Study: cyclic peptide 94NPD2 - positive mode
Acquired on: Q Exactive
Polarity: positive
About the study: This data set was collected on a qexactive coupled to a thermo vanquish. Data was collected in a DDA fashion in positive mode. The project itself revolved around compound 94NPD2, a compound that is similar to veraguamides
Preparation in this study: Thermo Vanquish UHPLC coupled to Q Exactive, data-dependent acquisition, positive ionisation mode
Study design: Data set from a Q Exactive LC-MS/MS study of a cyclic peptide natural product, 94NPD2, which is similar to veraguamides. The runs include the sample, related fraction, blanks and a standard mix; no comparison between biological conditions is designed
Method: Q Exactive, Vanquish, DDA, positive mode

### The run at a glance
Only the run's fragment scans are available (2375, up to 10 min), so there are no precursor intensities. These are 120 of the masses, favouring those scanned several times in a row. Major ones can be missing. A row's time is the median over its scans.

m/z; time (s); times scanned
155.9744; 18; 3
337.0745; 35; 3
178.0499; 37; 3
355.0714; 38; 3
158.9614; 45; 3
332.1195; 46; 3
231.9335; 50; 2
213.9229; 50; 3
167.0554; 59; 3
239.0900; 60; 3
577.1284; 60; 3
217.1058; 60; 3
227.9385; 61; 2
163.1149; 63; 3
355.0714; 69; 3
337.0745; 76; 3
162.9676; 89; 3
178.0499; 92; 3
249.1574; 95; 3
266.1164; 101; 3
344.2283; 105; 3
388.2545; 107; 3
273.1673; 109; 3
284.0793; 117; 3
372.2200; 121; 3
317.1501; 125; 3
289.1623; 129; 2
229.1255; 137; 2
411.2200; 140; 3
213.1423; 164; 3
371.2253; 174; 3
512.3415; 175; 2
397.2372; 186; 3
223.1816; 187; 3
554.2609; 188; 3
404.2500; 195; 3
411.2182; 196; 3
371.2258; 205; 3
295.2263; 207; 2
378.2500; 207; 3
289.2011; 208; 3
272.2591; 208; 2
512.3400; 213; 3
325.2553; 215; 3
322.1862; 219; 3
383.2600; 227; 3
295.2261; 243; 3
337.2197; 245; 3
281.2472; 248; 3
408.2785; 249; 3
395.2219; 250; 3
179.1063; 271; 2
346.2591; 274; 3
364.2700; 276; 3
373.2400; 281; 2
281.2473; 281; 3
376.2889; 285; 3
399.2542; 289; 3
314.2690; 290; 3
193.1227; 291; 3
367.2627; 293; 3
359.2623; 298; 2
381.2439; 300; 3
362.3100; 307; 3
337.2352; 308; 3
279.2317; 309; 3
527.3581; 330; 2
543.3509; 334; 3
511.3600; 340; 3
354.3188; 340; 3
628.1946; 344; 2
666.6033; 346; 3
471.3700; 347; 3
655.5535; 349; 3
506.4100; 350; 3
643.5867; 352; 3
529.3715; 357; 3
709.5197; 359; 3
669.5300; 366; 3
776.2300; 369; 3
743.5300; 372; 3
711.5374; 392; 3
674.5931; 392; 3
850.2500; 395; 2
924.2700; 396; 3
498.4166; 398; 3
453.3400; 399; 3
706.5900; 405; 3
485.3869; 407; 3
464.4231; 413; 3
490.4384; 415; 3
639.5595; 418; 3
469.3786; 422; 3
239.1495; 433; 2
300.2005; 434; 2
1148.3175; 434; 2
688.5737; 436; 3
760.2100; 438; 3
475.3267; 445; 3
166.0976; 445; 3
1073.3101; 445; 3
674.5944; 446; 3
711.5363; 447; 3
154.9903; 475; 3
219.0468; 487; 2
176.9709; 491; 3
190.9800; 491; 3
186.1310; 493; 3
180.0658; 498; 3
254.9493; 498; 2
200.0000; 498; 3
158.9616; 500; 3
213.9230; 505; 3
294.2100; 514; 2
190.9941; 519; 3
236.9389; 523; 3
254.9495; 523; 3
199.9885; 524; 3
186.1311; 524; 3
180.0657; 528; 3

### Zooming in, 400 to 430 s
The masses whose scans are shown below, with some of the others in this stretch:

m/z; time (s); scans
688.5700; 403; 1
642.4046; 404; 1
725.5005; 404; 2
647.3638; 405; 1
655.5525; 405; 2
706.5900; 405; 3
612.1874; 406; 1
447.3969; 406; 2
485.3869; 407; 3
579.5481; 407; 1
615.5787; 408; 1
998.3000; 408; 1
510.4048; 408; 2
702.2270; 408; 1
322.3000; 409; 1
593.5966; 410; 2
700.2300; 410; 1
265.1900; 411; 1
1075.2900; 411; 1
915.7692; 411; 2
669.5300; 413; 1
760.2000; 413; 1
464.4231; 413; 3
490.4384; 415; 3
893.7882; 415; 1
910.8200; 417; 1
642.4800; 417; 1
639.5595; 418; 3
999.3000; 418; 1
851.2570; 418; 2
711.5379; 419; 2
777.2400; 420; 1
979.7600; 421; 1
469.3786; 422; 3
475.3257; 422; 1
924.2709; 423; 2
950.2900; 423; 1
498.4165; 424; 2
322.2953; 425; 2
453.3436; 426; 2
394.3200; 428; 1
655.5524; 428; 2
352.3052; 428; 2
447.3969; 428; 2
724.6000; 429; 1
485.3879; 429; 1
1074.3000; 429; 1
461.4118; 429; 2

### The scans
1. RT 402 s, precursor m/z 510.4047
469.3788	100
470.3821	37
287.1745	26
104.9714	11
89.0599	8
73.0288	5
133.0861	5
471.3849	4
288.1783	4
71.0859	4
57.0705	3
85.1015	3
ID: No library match. Formula: undetermined. Fragments with one fitting formula: 89.0599 C4H9O2+, 73.0288 C3H5O2+.

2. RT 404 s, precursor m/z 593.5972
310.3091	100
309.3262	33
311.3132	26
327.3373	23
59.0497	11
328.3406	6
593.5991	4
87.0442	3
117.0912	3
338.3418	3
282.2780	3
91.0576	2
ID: [M+H]+ of C38H76N2O2; a weak lead is CCCCCCCCCCCCCCCCCC(=O)NCCNC(=O)CCCCCCCCCCCCCCCCC or something close to it. Class: Fatty Acyls.
Peak assignments:
  59.0497 C3H7O+
  309.3262 C20H41N2+
  310.3091 C20H40NO+
  327.3373 C20H43N2O+
  593.5991 C38H77N2O2+ (precursor)

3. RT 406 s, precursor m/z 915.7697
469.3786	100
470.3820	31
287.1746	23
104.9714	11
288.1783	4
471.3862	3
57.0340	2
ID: Tentative composition C52H110NaO6P2+.
Peak assignments:
  104.9714 H3NaO3P+
  287.1746 C13H29NaO3P+

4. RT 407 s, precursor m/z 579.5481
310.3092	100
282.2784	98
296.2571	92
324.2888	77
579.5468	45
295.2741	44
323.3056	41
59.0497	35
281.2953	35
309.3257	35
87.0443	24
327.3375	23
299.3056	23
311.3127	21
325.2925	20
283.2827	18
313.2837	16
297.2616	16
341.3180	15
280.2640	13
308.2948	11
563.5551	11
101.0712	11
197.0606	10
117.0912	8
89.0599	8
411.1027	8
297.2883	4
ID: Likely formula C36H70N2O3 ([M+H]+, ion C36H71N2O3+).
Structure candidates for C36H70N2O3 [M+H]+, most likely first:
  CCCCCCCCCCCCCCCC(=O)NCCN(C(C)=O)C(=O)CCCCCCCCCCCCCCC (in silico) 15%
  none of these 85%
Peak assignments:
  59.0497 C3H7O+
  87.0443 C4H7O2+
  101.0712 C4H9N2O+
  117.0912 C6H13O2+
  280.2640 C18H34NO+
  281.2953 C18H37N2+
  282.2784 C18H36NO+
  295.2741 C18H35N2O+
  296.2571 C18H34NO2+
  299.3056 C18H39N2O+
  308.2948 C20H38NO+
  309.3257 C20H41N2+
  310.3092 C20H40NO+
  313.2837 C18H37N2O2+
  323.3056 C20H39N2O+
  324.2888 C20H38NO2+
  327.3375 C20H43N2O+
  341.3180 C20H41N2O2+
  579.5468 C36H71N2O3+ (precursor)

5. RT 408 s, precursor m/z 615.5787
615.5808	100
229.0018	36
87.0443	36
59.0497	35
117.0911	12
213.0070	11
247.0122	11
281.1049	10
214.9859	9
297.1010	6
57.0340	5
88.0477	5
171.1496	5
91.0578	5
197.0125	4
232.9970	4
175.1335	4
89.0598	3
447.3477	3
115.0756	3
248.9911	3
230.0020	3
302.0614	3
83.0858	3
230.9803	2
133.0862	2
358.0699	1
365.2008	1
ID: Elutes with scan 2, and the two masses fit one molecule, C38H76N2O2, as [M+H]+ there and [M+Na]+ here. So this ion is probably C38H76N2NaO2+.

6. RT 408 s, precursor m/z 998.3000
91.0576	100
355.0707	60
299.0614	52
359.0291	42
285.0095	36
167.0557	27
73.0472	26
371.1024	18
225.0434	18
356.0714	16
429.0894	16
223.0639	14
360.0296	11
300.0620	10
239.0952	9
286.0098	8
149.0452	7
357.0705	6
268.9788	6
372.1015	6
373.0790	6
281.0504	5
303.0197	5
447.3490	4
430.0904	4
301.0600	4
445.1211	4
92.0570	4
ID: Likely siloxane background ion.

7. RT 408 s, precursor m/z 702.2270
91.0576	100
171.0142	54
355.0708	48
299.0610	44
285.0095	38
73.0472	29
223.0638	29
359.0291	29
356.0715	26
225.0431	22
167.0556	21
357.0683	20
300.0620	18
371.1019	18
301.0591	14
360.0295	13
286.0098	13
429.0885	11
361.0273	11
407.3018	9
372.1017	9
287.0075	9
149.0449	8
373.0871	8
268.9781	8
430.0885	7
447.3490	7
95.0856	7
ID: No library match. Formula: undetermined. Fragments with one fitting formula: 95.0856 C7H11+.

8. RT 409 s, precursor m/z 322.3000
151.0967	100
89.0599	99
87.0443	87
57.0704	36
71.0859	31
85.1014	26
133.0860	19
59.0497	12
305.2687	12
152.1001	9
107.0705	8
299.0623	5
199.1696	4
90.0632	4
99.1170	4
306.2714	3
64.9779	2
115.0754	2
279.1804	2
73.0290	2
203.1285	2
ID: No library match. Formula: undetermined. Fragments with one fitting formula: 107.0705 C4H11O3+, 89.0599 C4H9O2+, 87.0443 C4H7O2+, 85.1014 C6H13+, 71.0859 C5H11+, 59.0497 C3H7O+, 57.0704 C4H9+. Possible markers: 89.0599 (polyethylene glycol unit).

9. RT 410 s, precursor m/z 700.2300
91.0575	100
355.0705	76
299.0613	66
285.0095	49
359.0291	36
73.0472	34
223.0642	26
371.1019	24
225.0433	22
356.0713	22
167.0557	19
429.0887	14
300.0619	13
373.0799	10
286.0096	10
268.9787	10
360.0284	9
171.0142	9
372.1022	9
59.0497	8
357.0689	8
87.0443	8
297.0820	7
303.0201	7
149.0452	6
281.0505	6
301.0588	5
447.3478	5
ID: Likely siloxane background ion.

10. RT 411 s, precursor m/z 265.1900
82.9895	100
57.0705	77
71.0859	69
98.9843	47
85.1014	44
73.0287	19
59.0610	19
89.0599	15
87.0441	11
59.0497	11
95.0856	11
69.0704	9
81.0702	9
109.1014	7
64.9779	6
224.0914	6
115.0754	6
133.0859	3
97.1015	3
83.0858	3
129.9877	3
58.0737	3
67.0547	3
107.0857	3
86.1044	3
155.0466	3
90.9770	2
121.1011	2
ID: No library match. Formula: undetermined. Fragments with one fitting formula: 109.1014 C8H13+, 95.0856 C7H11+, 89.0599 C4H9O2+, 87.0441 C4H7O2+, 85.1014 C6H13+, 81.0702 C6H9+, 73.0287 C3H5O2+, 71.0859 C5H11+, 69.0704 C5H9+, 59.0610 C2H7N2+, 59.0497 C3H7O+, 57.0705 C4H9+.

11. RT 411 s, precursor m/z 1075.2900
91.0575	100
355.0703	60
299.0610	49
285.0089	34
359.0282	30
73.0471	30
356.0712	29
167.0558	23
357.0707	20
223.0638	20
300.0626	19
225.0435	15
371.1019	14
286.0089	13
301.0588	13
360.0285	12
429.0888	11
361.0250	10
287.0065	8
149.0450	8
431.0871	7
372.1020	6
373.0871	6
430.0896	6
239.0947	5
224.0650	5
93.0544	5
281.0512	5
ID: Likely siloxane background ion.

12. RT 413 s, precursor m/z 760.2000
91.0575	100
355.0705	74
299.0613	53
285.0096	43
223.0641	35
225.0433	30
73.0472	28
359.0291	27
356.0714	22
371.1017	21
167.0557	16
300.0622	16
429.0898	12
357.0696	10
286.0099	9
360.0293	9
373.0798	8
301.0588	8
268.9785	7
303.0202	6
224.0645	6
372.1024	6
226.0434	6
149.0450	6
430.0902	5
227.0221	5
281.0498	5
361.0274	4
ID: Likely siloxane background ion.

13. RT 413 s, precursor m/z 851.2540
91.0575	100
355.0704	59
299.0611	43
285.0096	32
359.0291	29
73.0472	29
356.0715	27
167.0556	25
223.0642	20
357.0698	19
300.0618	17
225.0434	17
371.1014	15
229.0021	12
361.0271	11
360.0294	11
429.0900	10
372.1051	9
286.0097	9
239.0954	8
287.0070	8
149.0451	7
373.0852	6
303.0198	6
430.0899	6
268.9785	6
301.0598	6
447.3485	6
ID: Likely siloxane background ion.

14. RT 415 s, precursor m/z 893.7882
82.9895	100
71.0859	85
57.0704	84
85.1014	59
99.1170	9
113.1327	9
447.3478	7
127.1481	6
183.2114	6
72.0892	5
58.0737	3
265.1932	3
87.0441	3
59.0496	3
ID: Tentative composition C52H111O6P2+. Another ion of the same compound would help confirm this.
Peak assignments:
  57.0704 C4H9+
  71.0859 C5H11+
  82.9895 H4O3P+
  85.1014 C6H13+
  99.1170 C7H15+
  113.1327 C8H17+
  127.1481 C9H19+
  183.2114 C13H27+

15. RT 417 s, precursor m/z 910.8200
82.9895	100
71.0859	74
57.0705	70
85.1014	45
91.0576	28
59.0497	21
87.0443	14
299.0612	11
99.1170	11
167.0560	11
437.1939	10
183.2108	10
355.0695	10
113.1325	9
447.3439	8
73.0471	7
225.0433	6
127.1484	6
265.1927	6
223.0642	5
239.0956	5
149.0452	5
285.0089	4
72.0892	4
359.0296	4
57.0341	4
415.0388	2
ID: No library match. Formula: undetermined. Fragments with one fitting formula: 127.1484 C9H19+, 113.1325 C8H17+, 99.1170 C7H15+, 87.0443 C4H7O2+, 85.1014 C6H13+, 71.0859 C5H11+, 59.0497 C3H7O+, 57.0705 C4H9+.

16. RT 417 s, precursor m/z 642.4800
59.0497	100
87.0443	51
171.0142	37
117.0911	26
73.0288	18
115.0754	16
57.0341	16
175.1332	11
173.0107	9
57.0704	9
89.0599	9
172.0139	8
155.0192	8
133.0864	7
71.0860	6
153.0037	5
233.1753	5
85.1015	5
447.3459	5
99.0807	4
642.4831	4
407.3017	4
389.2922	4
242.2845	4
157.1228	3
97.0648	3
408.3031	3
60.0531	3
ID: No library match. Formula: undetermined. Fragments with one fitting formula: 133.0864 C6H13O3+, 89.0599 C4H9O2+, 87.0443 C4H7O2+, 73.0288 C3H5O2+, 71.0860 C5H11+, 59.0497 C3H7O+, 57.0704 C4H9+, 57.0341 C3H5O+.

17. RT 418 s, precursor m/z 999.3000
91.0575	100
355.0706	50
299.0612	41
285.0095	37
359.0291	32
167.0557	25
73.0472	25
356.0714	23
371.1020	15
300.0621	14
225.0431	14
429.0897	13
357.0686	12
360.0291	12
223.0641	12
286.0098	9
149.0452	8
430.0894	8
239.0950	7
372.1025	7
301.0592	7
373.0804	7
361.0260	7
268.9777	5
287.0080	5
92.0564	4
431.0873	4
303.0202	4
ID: Likely siloxane background ion.

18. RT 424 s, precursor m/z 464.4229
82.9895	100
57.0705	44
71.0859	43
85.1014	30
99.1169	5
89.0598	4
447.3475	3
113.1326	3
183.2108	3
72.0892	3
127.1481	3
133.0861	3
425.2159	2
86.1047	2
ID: Tentative composition C26H59NO3P+. Another ion of the same compound would help confirm this.
Peak assignments:
  57.0705 C4H9+
  71.0859 C5H11+
  82.9895 H4O3P+
  85.1014 C6H13+
  99.1169 C7H15+

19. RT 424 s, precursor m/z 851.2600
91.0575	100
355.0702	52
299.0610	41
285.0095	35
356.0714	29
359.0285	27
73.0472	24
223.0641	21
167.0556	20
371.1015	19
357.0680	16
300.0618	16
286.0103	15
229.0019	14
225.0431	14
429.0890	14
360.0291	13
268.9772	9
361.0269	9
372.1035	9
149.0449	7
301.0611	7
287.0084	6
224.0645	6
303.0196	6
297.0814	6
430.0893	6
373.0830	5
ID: Likely siloxane background ion.

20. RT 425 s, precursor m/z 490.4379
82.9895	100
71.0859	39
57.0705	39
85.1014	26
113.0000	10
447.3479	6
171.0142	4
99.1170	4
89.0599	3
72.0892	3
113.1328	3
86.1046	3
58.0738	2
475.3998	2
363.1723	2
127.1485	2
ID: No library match. Formula: undetermined. Fragments with one fitting formula: 85.1014 C6H13+, 71.0859 C5H11+, 57.0705 C4H9+.

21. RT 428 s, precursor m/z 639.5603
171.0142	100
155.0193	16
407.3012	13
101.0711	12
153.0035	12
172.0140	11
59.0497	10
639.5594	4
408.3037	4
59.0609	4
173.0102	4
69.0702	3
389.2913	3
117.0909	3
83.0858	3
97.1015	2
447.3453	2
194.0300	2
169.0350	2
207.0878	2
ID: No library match. Formula: undetermined. Fragments with one fitting formula: 101.0711 C4H9N2O+, 59.0497 C3H7O+.

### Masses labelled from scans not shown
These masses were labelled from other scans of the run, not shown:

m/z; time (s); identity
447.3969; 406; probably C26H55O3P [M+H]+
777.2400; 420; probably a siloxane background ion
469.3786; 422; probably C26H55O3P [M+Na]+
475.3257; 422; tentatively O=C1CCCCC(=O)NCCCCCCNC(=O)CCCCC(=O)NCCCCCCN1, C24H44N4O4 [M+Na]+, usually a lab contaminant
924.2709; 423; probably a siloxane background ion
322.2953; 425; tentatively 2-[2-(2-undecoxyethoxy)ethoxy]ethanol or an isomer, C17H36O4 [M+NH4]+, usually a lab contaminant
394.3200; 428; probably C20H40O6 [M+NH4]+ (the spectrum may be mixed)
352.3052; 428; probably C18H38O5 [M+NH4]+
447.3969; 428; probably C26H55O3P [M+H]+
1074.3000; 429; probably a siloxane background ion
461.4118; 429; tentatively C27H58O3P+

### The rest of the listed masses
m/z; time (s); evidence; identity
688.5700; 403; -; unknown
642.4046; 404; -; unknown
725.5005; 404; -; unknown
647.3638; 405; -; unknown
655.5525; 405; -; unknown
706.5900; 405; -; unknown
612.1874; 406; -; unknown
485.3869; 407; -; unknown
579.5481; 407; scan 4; probably C36H70N2O3 [M+H]+
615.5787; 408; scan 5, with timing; probably [M+Na]+ of the molecule that gives 593.5966 (C38H76N2O2), usually a lab contaminant
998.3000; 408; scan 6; probably a siloxane background ion
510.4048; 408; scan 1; unknown
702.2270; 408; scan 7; unknown
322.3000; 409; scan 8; unknown
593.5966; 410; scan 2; tentatively CCCCCCCCCCCCCCCCCC(=O)NCCNC(=O)CCCCCCCCCCCCCCCCC or an isomer, C38H76N2O2 [M+H]+, usually a lab contaminant
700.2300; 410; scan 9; probably a siloxane background ion
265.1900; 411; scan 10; unknown
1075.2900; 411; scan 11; probably a siloxane background ion
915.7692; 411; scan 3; tentatively C52H110NaO6P2+
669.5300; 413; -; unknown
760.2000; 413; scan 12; probably a siloxane background ion
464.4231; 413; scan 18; tentatively C26H59NO3P+
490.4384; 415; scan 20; unknown
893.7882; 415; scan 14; tentatively C52H111O6P2+
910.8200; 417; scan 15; unknown
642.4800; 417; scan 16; unknown
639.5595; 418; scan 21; unknown
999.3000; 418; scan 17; probably a siloxane background ion
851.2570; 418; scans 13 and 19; probably a siloxane background ion
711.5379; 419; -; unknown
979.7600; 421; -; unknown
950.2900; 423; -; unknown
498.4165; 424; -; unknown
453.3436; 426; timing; probably [M+H]+ of the molecule that gives 475.3257 (tentatively O=C1CCCCC(=O)NCCCCCCNC(=O)CCCCC(=O)NCCCCCCN1), usually a lab contaminant
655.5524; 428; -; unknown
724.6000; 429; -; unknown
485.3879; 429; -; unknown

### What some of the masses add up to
- At 410 s, 2 masses probably come from one molecule, tentatively CCCCCCCCCCCCCCCCCC(=O)NCCNC(=O)CCCCCCCCCCCCCCCCC or an isomer (C38H76N2O2), usually a lab contaminant: 593.5966 [M+H]+ and 615.5787 [M+Na]+.
- At 422 s, 2 masses probably come from one molecule, tentatively O=C1CCCCC(=O)NCCCCCCNC(=O)CCCCC(=O)NCCCCCCN1 (C24H44N4O4), usually a lab contaminant: 475.3257 [M+Na]+ and 453.3436 [M+H]+.